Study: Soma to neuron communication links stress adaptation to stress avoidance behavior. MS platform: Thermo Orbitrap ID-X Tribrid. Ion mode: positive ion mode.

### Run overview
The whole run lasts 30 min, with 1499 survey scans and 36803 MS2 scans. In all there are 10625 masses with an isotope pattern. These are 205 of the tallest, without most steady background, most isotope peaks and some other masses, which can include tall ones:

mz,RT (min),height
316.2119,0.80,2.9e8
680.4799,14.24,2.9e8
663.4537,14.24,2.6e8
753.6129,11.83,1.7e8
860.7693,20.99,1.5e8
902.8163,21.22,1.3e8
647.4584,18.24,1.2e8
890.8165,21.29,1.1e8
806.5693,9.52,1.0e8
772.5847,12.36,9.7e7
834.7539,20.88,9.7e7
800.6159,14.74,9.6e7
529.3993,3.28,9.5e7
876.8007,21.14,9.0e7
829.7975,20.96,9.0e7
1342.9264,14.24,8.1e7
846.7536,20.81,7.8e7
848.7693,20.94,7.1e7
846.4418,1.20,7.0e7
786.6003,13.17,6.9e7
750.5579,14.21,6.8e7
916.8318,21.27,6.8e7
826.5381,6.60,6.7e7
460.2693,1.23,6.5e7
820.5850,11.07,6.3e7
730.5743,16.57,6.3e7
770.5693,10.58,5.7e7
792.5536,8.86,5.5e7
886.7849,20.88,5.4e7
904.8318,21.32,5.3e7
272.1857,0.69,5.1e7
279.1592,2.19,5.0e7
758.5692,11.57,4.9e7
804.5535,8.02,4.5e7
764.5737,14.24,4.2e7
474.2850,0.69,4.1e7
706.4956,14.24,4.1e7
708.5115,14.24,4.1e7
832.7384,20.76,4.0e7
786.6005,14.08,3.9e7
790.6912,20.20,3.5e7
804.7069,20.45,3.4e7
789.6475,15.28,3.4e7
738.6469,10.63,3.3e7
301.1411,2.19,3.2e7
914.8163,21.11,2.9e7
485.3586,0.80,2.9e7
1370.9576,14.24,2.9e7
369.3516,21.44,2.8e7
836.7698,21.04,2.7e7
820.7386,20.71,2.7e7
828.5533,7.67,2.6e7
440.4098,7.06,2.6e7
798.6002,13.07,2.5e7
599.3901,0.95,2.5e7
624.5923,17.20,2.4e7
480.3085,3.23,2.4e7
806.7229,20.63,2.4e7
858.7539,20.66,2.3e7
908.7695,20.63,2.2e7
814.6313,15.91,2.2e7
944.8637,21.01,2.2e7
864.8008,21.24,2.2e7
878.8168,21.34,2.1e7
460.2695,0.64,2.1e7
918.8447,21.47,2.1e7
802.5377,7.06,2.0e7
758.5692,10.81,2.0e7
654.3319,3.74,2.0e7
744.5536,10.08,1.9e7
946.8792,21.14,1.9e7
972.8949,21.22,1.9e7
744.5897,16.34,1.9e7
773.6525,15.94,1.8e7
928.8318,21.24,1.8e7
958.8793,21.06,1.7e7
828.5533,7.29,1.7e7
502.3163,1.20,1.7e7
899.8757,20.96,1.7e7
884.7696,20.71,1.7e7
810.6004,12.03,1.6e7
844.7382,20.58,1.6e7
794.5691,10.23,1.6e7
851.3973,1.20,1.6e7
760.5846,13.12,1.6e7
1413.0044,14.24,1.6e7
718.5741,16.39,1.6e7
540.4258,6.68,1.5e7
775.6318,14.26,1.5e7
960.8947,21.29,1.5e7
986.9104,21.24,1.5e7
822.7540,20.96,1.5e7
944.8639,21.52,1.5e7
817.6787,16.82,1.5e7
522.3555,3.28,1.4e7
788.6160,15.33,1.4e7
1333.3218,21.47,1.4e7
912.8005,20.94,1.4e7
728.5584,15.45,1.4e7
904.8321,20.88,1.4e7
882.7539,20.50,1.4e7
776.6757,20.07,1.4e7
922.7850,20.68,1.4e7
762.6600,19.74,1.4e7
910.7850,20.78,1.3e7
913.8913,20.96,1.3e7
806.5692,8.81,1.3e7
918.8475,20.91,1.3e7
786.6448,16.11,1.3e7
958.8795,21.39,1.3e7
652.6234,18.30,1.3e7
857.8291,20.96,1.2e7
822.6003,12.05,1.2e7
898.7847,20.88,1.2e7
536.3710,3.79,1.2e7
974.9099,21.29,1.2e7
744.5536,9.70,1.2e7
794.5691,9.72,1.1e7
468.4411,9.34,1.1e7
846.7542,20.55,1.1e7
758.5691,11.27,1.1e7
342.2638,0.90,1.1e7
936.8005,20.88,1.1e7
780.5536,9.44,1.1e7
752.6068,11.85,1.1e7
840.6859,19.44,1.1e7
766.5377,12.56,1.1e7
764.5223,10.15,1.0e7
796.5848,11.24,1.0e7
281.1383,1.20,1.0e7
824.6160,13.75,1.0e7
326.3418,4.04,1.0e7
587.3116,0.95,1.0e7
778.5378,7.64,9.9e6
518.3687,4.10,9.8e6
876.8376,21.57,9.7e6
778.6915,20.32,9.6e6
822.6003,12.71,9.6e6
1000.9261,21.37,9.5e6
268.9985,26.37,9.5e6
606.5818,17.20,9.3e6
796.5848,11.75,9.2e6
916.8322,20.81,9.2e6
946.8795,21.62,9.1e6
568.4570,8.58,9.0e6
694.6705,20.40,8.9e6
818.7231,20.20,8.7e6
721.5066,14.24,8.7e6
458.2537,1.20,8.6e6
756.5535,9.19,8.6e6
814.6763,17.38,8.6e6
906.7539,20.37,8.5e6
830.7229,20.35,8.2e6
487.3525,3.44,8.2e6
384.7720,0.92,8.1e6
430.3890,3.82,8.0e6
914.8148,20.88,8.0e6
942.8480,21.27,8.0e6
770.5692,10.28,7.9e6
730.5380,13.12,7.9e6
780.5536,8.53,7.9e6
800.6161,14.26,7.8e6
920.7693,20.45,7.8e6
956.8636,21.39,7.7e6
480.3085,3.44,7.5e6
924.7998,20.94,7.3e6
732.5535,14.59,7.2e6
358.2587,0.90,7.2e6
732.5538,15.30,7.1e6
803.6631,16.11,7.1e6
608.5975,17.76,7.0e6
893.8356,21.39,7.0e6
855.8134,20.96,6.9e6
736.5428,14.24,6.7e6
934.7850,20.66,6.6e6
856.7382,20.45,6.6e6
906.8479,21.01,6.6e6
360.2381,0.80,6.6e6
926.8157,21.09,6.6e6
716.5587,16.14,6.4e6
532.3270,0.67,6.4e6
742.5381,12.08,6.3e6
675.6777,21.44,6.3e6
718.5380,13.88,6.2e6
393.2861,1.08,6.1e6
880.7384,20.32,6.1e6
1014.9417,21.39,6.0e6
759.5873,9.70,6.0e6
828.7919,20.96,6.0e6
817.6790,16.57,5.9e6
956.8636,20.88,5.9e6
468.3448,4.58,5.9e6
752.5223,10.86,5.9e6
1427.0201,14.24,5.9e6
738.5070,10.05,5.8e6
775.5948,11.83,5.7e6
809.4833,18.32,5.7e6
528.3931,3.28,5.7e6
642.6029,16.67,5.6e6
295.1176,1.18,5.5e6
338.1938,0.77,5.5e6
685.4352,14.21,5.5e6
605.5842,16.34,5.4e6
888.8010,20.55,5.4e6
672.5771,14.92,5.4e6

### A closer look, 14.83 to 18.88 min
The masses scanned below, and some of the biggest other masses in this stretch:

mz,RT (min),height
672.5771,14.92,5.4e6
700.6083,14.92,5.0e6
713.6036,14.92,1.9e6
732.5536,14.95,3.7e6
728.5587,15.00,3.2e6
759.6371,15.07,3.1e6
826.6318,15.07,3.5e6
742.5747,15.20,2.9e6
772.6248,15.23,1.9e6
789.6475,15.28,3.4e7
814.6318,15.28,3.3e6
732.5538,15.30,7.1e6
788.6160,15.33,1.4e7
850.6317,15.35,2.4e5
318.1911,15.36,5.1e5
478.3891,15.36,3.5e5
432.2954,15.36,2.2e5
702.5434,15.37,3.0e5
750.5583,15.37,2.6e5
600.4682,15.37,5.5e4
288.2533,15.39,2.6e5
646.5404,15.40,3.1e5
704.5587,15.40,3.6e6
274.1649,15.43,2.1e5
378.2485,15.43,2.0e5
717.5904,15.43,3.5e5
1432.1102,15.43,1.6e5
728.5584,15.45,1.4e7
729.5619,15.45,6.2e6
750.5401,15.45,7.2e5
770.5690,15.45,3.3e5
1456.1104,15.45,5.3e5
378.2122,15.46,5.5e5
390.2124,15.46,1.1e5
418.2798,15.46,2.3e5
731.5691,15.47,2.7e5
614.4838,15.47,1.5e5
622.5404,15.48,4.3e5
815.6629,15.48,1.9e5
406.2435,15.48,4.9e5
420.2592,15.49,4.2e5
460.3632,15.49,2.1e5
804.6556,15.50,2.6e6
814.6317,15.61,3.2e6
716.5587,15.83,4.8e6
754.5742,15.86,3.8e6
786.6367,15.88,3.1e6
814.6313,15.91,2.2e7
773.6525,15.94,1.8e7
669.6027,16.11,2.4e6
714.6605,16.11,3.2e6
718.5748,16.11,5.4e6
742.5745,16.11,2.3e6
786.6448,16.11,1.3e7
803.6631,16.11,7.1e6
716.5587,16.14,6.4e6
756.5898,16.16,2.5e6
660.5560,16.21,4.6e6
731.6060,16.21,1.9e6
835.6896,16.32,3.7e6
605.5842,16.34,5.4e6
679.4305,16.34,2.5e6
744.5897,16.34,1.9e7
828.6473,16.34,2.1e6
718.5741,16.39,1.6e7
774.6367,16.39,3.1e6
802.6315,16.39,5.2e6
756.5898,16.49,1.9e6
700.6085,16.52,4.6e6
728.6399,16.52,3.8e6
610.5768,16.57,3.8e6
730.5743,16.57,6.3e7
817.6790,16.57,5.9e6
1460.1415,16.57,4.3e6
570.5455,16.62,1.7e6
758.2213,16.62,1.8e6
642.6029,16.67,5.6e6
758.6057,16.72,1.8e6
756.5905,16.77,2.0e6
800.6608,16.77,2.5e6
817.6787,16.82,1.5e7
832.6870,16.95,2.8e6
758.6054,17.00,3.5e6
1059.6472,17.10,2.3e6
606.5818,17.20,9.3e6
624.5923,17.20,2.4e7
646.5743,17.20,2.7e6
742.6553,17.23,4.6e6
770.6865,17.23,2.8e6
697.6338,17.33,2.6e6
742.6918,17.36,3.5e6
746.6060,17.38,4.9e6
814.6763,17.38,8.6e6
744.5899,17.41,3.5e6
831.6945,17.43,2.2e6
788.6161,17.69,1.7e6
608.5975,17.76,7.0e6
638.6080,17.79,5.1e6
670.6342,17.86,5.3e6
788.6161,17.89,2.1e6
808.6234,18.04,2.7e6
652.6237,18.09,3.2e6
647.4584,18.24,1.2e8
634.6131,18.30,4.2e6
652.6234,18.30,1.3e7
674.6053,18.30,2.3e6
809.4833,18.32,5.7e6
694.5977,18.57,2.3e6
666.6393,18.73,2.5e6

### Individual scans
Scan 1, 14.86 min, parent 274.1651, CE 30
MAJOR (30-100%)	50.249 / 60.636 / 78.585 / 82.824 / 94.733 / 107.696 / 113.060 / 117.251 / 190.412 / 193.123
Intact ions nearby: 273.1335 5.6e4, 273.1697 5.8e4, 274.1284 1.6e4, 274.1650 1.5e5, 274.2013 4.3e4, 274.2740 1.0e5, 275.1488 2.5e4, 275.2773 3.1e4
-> Ion formula probably C13H24NO5+. This scan alone may not settle the call. The spectrum may be mixed.

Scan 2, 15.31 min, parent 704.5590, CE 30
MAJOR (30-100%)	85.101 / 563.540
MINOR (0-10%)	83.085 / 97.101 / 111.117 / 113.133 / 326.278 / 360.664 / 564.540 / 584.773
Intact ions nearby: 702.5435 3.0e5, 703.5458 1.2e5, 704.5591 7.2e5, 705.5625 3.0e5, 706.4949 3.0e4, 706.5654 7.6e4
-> Composition C39H79NO7P+; not identified further. Likely class: Glycerophospholipids.
Peak assignments:
83.085 = C6H11+
85.101 = C6H13+
97.101 = C7H13+
111.117 = C8H15+
113.133 = C8H17+
563.540 = C37H71O3+

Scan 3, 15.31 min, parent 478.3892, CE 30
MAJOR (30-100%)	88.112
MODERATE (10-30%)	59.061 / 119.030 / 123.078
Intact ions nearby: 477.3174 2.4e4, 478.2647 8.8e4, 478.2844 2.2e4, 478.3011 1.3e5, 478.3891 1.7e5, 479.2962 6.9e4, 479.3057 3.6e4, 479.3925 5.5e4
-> Composition C29H52NO4+; not identified further.
Peak assignments:
88.112 = C5H14N+

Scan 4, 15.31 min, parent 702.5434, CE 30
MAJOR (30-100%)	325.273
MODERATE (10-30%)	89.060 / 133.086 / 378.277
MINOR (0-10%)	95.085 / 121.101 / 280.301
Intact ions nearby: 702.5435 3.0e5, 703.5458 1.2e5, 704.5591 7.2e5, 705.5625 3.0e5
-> Composition C39H77NO7P+; not identified further. Likely class: Glycerophospholipids.
Peak assignments:
95.085 = C7H11+
121.101 = C9H13+
325.273 = C20H37O3+
378.277 = C19H41NO4P+

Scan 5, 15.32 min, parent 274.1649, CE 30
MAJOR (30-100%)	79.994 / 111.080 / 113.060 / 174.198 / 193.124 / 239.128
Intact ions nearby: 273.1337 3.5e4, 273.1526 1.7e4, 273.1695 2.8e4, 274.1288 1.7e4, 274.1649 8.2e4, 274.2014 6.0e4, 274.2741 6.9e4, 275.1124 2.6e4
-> Ion C13H24NO5+, likely [M+NH4]+ of C13H20O5; structure open.
Peak assignments:
111.080 = C7H11O+
113.060 = C6H9O2+
239.128 = C13H19O4+ (loss of H2O + NH3)

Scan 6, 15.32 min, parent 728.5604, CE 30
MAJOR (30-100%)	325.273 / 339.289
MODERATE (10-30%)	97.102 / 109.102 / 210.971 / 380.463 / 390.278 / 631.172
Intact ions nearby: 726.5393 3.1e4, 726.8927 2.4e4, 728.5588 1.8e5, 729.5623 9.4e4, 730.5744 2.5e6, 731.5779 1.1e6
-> Composition C41H79NO7P+; not identified further.
Peak assignments:
97.102 = C7H13+
325.273 = C20H37O3+
339.289 = C21H39O3+
390.278 = C27H36NO+

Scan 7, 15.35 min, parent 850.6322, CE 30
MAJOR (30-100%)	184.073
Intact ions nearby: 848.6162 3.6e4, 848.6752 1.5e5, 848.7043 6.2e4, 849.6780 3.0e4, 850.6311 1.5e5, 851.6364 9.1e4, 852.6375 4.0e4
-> Ion formula probably C49H89NO8P+. Likely class: Glycerophospholipids.
Peak assignments:
184.073 = C5H15NO4P+

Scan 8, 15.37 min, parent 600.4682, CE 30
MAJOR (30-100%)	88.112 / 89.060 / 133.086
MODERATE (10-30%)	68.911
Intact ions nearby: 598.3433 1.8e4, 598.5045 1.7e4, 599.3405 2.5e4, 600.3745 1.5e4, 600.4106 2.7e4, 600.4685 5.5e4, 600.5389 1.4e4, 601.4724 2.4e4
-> Composition C30H66NO10+; not identified further. Likely class: Organooxygen compounds.
Peak assignments:
89.060 = C4H9O2+
133.086 = C6H13O3+

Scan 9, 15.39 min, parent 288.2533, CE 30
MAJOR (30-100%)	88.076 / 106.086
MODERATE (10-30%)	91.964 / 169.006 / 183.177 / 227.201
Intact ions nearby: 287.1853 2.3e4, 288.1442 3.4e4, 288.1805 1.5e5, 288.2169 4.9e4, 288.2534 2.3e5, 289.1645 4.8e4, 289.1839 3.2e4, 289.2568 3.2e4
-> [M+H]+ of C16H33NO3: Lauryl diethanolamide, CCCCCCCCCCCC(=O)N(CCO)CCO, or an isomer much like it.
Structure candidates for C16H33NO3 [M+H]+, most likely first:
Lauryl diethanolamide, CCCCCCCCCCCC(=O)N(CCO)CCO, p=0.16
other, p=0.84
Peak assignments:
88.076 = C4H10NO+
106.086 = C4H12NO2+
227.201 = C14H27O2+ (loss of C2H7NO)

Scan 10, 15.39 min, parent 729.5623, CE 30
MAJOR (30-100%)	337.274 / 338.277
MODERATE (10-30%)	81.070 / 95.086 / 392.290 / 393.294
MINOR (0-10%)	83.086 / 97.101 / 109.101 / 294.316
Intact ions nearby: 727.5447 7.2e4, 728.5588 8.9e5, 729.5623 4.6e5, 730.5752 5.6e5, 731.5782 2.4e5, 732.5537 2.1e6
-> Composition C41H79NO7P+; not identified further. Likely class: Glycerophospholipids. What was isolated is the M+1 isotope of that ion.

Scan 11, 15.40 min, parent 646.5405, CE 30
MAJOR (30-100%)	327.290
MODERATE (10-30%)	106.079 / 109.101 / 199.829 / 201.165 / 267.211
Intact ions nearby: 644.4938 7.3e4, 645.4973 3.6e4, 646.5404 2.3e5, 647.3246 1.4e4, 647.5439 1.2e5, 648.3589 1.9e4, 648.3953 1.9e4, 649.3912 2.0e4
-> Ion formula probably C40H72NO5+.

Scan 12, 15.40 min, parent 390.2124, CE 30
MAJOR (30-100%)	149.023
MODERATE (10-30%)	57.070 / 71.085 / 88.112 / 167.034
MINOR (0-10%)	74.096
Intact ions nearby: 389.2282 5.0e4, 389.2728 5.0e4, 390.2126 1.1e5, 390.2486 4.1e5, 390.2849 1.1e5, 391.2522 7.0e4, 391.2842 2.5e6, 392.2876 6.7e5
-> Ion formula probably C18H32NO8+. The call may need more than this one scan. The spectrum may be mixed.
Peak assignments:
57.070 = C4H9+
71.085 = C5H11+
149.023 = C8H5O3+
167.034 = C8H7O4+

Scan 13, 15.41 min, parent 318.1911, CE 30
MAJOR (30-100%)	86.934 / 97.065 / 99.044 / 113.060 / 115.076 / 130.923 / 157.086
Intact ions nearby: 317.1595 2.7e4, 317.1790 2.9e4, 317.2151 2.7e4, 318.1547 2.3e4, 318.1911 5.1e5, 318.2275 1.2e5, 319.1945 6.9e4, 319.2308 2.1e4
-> Ion C15H28NO6+, likely [M+NH4]+ of C15H24O6; structure open.
Peak assignments:
97.065 = C6H9O+
99.044 = C5H7O2+
113.060 = C6H9O2+
115.076 = C6H11O2+
157.086 = C8H13O3+

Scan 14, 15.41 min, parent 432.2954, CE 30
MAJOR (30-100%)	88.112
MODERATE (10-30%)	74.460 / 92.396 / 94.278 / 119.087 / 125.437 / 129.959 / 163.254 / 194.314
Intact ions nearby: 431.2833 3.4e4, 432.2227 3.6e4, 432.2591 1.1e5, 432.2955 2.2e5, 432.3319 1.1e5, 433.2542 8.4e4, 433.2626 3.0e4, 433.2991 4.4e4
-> Ion formula probably C22H42NO7+. This scan alone may not settle the call. The spectrum may be mixed.

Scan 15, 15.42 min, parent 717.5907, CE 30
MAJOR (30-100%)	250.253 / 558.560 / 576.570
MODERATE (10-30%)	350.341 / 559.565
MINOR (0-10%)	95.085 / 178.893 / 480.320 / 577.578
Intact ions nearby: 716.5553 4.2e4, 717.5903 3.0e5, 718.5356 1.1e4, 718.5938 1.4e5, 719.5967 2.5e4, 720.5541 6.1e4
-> Probably PE-Cer 38:1;O2, C40H81N2O6P, as [M+H]+.
Peak assignments:
95.085 = C7H11+
250.253 = C17H32N+
350.341 = C23H44NO+
558.560 = C38H72NO+
576.570 = C38H74NO2+

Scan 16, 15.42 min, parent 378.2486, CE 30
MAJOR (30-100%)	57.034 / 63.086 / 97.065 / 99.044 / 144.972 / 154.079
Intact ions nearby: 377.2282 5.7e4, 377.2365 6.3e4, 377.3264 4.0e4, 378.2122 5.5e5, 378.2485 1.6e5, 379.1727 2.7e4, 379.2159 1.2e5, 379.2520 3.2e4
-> Ion formula probably C18H36NO7+. This scan alone may not settle the call. The spectrum may be mixed.
Peak assignments:
57.034 = C3H5O+
97.065 = C6H9O+
99.044 = C5H7O2+

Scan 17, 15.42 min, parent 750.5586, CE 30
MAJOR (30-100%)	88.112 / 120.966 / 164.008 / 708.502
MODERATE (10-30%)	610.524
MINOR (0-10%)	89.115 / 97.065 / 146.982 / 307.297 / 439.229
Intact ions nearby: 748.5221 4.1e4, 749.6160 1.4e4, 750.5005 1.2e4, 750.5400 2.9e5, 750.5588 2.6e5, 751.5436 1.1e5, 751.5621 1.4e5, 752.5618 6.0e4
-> Low-mass fragments fit 97.065 C6H9O+, 88.112 C5H14N+. The spectrum may be mixed.

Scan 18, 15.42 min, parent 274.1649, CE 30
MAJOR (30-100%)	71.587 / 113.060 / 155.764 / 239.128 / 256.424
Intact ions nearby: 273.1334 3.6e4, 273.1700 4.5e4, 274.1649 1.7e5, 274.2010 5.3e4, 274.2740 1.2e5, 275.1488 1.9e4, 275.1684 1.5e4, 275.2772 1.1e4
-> Ion C13H24NO5+, likely [M+NH4]+ of C13H20O5; structure open. This scan alone may not settle the call. The spectrum may be mixed.
Peak assignments:
113.060 = C6H9O2+
239.128 = C13H19O4+ (loss of H2O + NH3)

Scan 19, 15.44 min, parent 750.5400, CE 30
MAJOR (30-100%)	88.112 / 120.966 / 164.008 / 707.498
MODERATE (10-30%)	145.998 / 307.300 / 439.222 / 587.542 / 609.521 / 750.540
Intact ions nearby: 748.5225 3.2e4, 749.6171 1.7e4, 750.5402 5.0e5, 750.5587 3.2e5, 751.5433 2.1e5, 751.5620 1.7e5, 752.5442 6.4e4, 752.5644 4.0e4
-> Ion C41H78NNaO7P+, likely [M+Na]+ of C41H78NO7P; structure open.
Peak assignments:
88.112 = C5H14N+
145.998 = C2H6NNaO3P+
164.008 = C2H8NNaO4P+
439.222 = C21H37NaO6P+
707.498 = C39H73NaO7P+ (loss of C2H5N)
750.540 = C41H78NNaO7P+ (precursor)

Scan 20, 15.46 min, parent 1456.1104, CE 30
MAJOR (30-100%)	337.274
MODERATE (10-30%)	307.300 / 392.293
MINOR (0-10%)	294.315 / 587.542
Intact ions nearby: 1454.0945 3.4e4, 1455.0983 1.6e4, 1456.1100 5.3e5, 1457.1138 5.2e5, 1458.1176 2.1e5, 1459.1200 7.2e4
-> Probably PE O-36:3, C41H78NO7P, as [2M+H]+. This ion alone may not settle the call.
Peak assignments:
294.315 = C20H40N+
337.274 = C21H37O3+
392.293 = C20H43NO4P+

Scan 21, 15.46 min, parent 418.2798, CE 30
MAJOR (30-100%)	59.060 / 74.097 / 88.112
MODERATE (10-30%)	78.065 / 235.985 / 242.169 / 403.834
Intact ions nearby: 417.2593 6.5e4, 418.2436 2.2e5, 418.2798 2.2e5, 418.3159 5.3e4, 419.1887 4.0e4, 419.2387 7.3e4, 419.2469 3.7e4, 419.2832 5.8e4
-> Ion formula probably C21H40NO7+. This scan alone may not settle the call. Some main peaks are unassigned, so the spectrum may be mixed. The spectrum may be mixed.

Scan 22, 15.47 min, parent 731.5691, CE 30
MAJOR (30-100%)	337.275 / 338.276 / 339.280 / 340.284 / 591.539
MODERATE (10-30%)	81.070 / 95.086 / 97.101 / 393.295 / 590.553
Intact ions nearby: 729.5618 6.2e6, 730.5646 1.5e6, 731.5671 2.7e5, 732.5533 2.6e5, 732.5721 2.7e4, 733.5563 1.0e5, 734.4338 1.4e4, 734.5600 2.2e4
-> Tentatively the lipid PE-Cer 38:2;O3 (C40H79N2O7P, [M+H]+).
Peak assignments:
81.070 = C6H9+
95.086 = C7H11+
97.101 = C7H13+

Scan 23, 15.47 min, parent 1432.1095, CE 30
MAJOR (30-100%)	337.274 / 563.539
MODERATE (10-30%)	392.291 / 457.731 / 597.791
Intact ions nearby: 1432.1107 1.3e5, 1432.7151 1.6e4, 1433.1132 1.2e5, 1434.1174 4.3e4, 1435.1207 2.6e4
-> Ion formula probably C80H157N2O14P2+. This ion alone may not settle the call. Some main peaks are unassigned, so the spectrum may be mixed.

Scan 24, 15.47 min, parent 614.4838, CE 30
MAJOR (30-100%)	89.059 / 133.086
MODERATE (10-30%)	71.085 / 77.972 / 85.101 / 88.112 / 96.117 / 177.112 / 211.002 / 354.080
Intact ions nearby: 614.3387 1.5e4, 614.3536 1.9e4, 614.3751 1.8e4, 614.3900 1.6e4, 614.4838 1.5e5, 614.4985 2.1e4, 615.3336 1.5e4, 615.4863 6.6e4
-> Ion C31H68NO10+, likely [M+NH4]+ of C31H64O10; structure open.
Structure candidates for C31H64O10 [M+NH4]+, most likely first:
CCCCCCCCCCCCCOCCOCCOCCOCCOCCOCCOCCOCCOCCO, p=0.37
other, p=0.63
Peak assignments:
71.085 = C5H11+
85.101 = C6H13+
89.059 = C4H9O2+
133.086 = C6H13O3+
177.112 = C8H17O4+

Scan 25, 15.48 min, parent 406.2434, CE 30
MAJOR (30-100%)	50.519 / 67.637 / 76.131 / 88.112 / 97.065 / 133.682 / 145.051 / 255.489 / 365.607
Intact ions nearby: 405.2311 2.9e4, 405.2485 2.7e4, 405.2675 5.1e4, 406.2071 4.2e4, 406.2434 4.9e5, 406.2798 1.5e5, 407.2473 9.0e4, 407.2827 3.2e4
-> Ion formula probably C19H36NO8+. This scan alone may not settle the call. Some main peaks are unassigned, so the spectrum may be mixed.

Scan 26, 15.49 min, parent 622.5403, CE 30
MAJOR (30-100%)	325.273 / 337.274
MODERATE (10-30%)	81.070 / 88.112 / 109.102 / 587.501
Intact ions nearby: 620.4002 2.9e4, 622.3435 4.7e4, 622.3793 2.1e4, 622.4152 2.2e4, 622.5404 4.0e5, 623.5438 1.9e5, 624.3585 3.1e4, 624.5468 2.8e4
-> Composition C38H72NO5+; not identified further.
Peak assignments:
81.070 = C6H9+
109.102 = C8H13+
325.273 = C20H37O3+
337.274 = C21H37O3+

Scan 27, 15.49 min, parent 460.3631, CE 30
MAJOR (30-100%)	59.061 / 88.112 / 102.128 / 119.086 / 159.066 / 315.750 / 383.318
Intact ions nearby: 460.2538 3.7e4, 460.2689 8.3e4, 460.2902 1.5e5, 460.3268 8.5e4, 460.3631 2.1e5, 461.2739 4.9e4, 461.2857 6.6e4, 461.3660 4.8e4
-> Composition C25H50NO6+; not identified further. This scan alone may not settle the call. The spectrum may be mixed.
Peak assignments:
119.086 = C9H11+
159.066 = C7H11O4+

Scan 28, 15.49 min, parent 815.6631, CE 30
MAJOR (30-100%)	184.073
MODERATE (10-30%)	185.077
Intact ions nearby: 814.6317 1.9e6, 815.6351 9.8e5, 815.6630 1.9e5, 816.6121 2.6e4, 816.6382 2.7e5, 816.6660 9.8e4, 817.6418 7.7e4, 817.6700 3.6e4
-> Tentatively the lipid PC O-38:3 (C46H88NO7P, [M+NH4]+). The spectrum may be mixed.
Peak assignments:
184.073 = C5H15NO4P+

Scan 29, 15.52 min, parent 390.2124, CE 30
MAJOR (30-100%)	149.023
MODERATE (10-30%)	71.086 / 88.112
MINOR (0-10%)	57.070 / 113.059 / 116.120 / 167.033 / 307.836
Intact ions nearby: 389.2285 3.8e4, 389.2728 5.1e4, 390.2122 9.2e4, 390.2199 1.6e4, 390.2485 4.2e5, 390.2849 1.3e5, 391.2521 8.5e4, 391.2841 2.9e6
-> Low-mass fragments fit 113.059 C6H9O2+, 88.112 C5H14N+, 71.086 C5H11+, 57.070 C4H9+. The spectrum may be mixed.

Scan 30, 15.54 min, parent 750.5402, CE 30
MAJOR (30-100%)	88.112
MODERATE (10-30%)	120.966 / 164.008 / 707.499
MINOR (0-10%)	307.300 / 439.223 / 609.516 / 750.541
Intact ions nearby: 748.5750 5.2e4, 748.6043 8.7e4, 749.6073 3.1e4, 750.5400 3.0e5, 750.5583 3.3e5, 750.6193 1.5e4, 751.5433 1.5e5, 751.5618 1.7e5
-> Probably PE O-36:3, C41H78NO7P, as [M+Na]+. The spectrum may be mixed.
Peak assignments:
88.112 = C5H14N+
164.008 = C2H8NNaO4P+
307.300 = C21H39O+
707.499 = C39H73NaO7P+ (loss of C2H5N)
750.541 = C41H78NNaO7P+ (precursor)

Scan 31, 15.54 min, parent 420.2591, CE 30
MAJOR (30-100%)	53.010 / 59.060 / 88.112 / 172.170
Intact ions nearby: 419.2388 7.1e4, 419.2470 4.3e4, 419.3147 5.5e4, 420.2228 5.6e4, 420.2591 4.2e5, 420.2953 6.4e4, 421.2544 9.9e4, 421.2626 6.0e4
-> Ion formula probably C20H38NO8+. This ion alone may not settle the call.
Peak assignments:
88.112 = C5H14N+
172.170 = C10H22NO+

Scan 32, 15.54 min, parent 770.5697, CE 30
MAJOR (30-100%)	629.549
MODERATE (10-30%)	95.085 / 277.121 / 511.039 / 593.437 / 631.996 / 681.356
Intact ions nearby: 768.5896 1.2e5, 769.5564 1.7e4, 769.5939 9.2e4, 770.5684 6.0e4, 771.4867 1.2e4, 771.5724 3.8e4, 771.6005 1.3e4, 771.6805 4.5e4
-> PE 38:3, C43H80NO8P, [M+H]+; phosphatidylethanolamine by its class-specific fragments.
Peak assignments:
95.085 = C7H11+
629.549 = C41H73O4+

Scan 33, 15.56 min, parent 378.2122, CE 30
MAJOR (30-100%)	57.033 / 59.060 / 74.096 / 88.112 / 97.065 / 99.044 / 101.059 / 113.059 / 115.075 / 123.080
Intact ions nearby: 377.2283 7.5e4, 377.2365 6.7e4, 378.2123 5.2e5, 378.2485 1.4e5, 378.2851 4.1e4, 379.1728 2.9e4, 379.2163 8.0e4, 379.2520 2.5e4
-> Composition C17H32NO8+; not identified further.
Peak assignments:
57.033 = C3H5O+
97.065 = C6H9O+
99.044 = C5H7O2+
101.059 = C5H9O2+
113.059 = C6H9O2+
115.075 = C6H11O2+
123.080 = C8H11O+

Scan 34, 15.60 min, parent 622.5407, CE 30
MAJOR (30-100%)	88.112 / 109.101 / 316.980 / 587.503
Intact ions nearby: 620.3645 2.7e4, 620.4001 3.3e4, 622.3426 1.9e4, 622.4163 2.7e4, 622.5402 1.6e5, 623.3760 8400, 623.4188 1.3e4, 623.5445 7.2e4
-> Composition C38H72NO5+; not identified further.
Peak assignments:
109.101 = C8H13+
587.503 = C38H67O4+ (loss of H2O + NH3)

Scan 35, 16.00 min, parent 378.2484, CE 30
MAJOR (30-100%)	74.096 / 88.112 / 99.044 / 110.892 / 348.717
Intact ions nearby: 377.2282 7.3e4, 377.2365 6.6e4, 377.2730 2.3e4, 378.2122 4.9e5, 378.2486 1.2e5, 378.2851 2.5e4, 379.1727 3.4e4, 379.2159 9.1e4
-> Ion formula probably C18H36NO7+. This scan alone may not settle the call. The spectrum may be mixed.
Peak assignments:
99.044 = C5H7O2+

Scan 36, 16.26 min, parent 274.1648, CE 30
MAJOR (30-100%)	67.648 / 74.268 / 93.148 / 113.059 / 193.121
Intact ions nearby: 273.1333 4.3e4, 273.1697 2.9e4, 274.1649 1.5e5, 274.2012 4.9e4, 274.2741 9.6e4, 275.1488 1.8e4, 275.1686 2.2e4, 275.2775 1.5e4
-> Ion formula probably C13H24NO5+. This scan alone may not settle the call. The spectrum may be mixed.

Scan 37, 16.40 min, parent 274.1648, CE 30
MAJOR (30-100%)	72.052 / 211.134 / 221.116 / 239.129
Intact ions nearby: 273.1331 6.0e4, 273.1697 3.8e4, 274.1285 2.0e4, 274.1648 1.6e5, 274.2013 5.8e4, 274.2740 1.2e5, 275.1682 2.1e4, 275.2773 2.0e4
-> Ion formula probably C13H24NO5+. The spectrum may be mixed.

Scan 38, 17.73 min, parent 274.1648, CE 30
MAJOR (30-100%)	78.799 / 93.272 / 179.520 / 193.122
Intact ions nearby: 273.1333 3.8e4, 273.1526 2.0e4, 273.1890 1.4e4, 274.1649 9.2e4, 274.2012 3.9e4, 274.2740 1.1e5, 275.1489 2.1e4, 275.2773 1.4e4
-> Ion formula probably C13H24NO5+. This scan alone may not settle the call. The spectrum may be mixed.

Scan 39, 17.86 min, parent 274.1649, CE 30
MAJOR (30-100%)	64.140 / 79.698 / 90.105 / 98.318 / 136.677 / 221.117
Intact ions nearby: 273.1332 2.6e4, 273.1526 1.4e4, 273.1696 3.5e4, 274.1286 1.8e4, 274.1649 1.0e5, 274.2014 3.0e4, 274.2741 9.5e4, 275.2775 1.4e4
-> Composition C13H24NO5+; not identified further. This scan alone may not settle the call. The spectrum may be mixed.

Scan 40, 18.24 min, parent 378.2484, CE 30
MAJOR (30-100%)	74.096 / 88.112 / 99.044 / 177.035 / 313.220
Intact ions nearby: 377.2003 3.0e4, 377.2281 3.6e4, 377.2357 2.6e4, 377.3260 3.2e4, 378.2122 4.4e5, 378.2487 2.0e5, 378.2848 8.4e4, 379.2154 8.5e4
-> Ion formula probably C18H36NO7+. This scan alone may not settle the call. The spectrum may be mixed.
Peak assignments:
74.096 = C4H12N+
88.112 = C5H14N+
99.044 = C5H7O2+

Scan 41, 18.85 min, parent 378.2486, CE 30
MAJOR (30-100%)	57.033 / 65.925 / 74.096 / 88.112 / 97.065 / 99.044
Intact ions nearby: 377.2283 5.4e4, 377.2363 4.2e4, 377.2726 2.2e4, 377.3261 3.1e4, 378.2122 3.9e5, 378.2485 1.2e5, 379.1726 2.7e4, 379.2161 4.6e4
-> Ion formula probably C18H36NO7+. This scan alone may not settle the call. The spectrum may be mixed.
Peak assignments:
57.033 = C3H5O+
74.096 = C4H12N+
88.112 = C5H14N+
97.065 = C6H9O+
99.044 = C5H7O2+

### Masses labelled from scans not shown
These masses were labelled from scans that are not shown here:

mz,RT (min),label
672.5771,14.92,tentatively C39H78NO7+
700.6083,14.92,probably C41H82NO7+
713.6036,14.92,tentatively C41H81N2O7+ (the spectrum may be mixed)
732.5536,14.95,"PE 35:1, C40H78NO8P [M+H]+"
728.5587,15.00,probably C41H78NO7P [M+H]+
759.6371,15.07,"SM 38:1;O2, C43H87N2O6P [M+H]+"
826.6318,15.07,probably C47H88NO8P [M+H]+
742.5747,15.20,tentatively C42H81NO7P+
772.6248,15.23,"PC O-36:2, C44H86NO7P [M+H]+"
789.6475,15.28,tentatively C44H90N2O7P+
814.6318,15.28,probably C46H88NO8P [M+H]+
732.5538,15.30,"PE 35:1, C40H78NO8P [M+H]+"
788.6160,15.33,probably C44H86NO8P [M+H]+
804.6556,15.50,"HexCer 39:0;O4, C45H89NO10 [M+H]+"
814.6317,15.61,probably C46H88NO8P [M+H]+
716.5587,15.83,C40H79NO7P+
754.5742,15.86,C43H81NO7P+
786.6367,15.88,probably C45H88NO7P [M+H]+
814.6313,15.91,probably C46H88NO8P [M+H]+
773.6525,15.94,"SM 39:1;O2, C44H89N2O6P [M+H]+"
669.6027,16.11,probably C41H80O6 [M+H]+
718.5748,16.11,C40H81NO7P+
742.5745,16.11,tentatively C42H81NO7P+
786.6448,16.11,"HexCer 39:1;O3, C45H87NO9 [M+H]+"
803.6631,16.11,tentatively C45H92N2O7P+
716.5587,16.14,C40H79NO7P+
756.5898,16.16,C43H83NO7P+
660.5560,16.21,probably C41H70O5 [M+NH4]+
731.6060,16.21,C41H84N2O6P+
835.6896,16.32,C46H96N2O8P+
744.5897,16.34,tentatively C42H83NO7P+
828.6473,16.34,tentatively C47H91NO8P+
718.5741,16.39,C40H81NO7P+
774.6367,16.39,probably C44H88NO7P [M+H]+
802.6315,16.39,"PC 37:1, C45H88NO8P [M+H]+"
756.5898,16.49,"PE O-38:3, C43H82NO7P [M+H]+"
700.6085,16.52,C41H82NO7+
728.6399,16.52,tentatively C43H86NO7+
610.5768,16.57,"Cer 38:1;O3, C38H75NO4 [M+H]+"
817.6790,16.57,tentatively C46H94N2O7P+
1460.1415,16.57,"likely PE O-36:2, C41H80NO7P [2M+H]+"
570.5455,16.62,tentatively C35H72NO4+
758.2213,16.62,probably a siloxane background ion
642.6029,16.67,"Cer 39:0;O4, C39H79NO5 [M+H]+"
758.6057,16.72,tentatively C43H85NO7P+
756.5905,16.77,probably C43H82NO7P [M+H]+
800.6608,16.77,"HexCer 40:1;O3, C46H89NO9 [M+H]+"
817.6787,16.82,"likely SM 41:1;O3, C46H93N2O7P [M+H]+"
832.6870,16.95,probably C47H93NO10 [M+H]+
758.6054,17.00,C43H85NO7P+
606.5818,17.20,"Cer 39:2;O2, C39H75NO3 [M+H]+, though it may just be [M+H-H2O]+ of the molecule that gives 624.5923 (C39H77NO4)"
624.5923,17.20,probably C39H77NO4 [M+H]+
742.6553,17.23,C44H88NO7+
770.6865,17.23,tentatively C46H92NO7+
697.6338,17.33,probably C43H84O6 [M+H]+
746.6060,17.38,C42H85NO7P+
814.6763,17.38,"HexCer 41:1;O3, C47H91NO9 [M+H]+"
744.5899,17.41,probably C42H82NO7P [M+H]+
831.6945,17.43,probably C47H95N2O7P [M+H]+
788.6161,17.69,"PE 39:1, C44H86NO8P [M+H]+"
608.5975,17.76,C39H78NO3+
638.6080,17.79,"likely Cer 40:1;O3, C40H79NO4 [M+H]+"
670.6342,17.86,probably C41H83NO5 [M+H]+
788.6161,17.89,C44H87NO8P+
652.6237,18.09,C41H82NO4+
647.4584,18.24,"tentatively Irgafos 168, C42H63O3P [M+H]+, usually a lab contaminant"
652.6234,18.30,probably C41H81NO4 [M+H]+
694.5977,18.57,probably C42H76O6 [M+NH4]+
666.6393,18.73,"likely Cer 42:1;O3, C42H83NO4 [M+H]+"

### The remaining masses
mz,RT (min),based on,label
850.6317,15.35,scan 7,tentatively C49H89NO8P+
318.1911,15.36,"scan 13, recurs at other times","probably C15H24O6 [M+NH4]+ (perhaps background, or a peak's tail)"
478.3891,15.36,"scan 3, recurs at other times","C29H52NO4+ (perhaps background, or a peak's tail)"
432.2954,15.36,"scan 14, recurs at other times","tentatively C22H42NO7+ (the spectrum may be mixed) (perhaps background, or a peak's tail)"
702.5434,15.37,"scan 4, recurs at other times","C39H77NO7P+ (perhaps background, or a peak's tail)"
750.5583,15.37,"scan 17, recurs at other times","unassigned (perhaps background, or a peak's tail)"
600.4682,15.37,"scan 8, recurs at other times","C30H66NO10+ (perhaps background, or a peak's tail)"
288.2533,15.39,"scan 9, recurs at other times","Lauryl diethanolamide or an isomer, C16H33NO3 [M+H]+, usually a lab contaminant (perhaps background, or a peak's tail)"
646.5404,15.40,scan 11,tentatively C40H72NO5+
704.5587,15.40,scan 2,C39H79NO7P+
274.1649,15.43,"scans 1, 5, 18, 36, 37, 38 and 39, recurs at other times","probably C13H20O5 [M+NH4]+ (perhaps background, or a peak's tail)"
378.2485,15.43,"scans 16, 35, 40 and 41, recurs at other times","tentatively C18H36NO7+ (the spectrum may be mixed) (perhaps background, or a peak's tail)"
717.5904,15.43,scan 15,"likely PE-Cer 38:1;O2, C40H81N2O6P [M+H]+"
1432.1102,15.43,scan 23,tentatively C80H157N2O14P2+ (the spectrum may be mixed)
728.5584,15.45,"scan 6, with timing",probably [M+H]+ of the molecule that gives 750.5401 (likely PE O-36:3)
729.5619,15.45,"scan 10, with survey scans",probably an isotope peak of 728.5584
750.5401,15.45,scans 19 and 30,"likely PE O-36:3, C41H78NO7P [M+Na]+ (the spectrum may be mixed)"
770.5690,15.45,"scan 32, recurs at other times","PE 38:3, C43H80NO8P [M+H]+ (perhaps background, or a peak's tail)"
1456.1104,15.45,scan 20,"likely PE O-36:3, C41H78NO7P [2M+H]+"
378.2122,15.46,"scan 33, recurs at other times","C17H32NO8+ (perhaps background, or a peak's tail)"
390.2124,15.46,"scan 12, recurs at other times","tentatively C18H32NO8+ (the spectrum may be mixed) (perhaps background, or a peak's tail)"
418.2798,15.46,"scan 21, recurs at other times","tentatively C21H40NO7+ (the spectrum may be mixed) (perhaps background, or a peak's tail)"
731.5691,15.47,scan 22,"tentatively PE-Cer 38:2;O3, C40H79N2O7P [M+H]+"
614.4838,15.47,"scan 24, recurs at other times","probably C31H64O10 [M+NH4]+ (perhaps background, or a peak's tail)"
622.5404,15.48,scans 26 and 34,C38H72NO5+
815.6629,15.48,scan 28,"tentatively PC O-38:3, C46H88NO7P [M+NH4]+ (the spectrum may be mixed)"
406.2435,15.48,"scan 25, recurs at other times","tentatively C19H36NO8+ (the spectrum may be mixed) (perhaps background, or a peak's tail)"
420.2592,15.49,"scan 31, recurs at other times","tentatively C20H38NO8+ (perhaps background, or a peak's tail)"
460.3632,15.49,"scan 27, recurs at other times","probably C25H50NO6+ (the spectrum may be mixed) (perhaps background, or a peak's tail)"
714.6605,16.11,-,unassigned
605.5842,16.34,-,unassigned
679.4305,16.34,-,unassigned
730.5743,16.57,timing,probably [M+H]+ of the molecule that gives 1460.1415 (likely PE O-36:2)
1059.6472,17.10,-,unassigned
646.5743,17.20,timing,probably [M+Na]+ of the molecule that gives 624.5923 (C39H77NO4)
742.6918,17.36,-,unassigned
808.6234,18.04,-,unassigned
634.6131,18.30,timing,probably [M+H-H2O]+ of the molecule that gives 652.6234 (C41H81NO4)
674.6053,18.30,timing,probably [M+Na]+ of the molecule that gives 652.6234 (C41H81NO4)
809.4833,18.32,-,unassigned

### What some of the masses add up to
- At 15.45 min, 2 masses probably come from one molecule, likely PE O-36:3 (C41H78NO7P): 750.5401 [M+Na]+ and 728.5584 [M+H]+.
- At 16.57 min, 2 masses probably come from one molecule, likely PE O-36:2 (C41H80NO7P): 1460.1415 [2M+H]+ and 730.5743 [M+H]+.
- At 17.20 min, 2 masses probably come from one molecule, C39H77NO4: 624.5923 [M+H]+ and 646.5743 [M+Na]+.
- At 18.30 min, 3 masses probably come from one molecule, C41H81NO4: 652.6234 [M+H]+, 674.6053 [M+Na]+ and 634.6131 [M+H-H2O]+.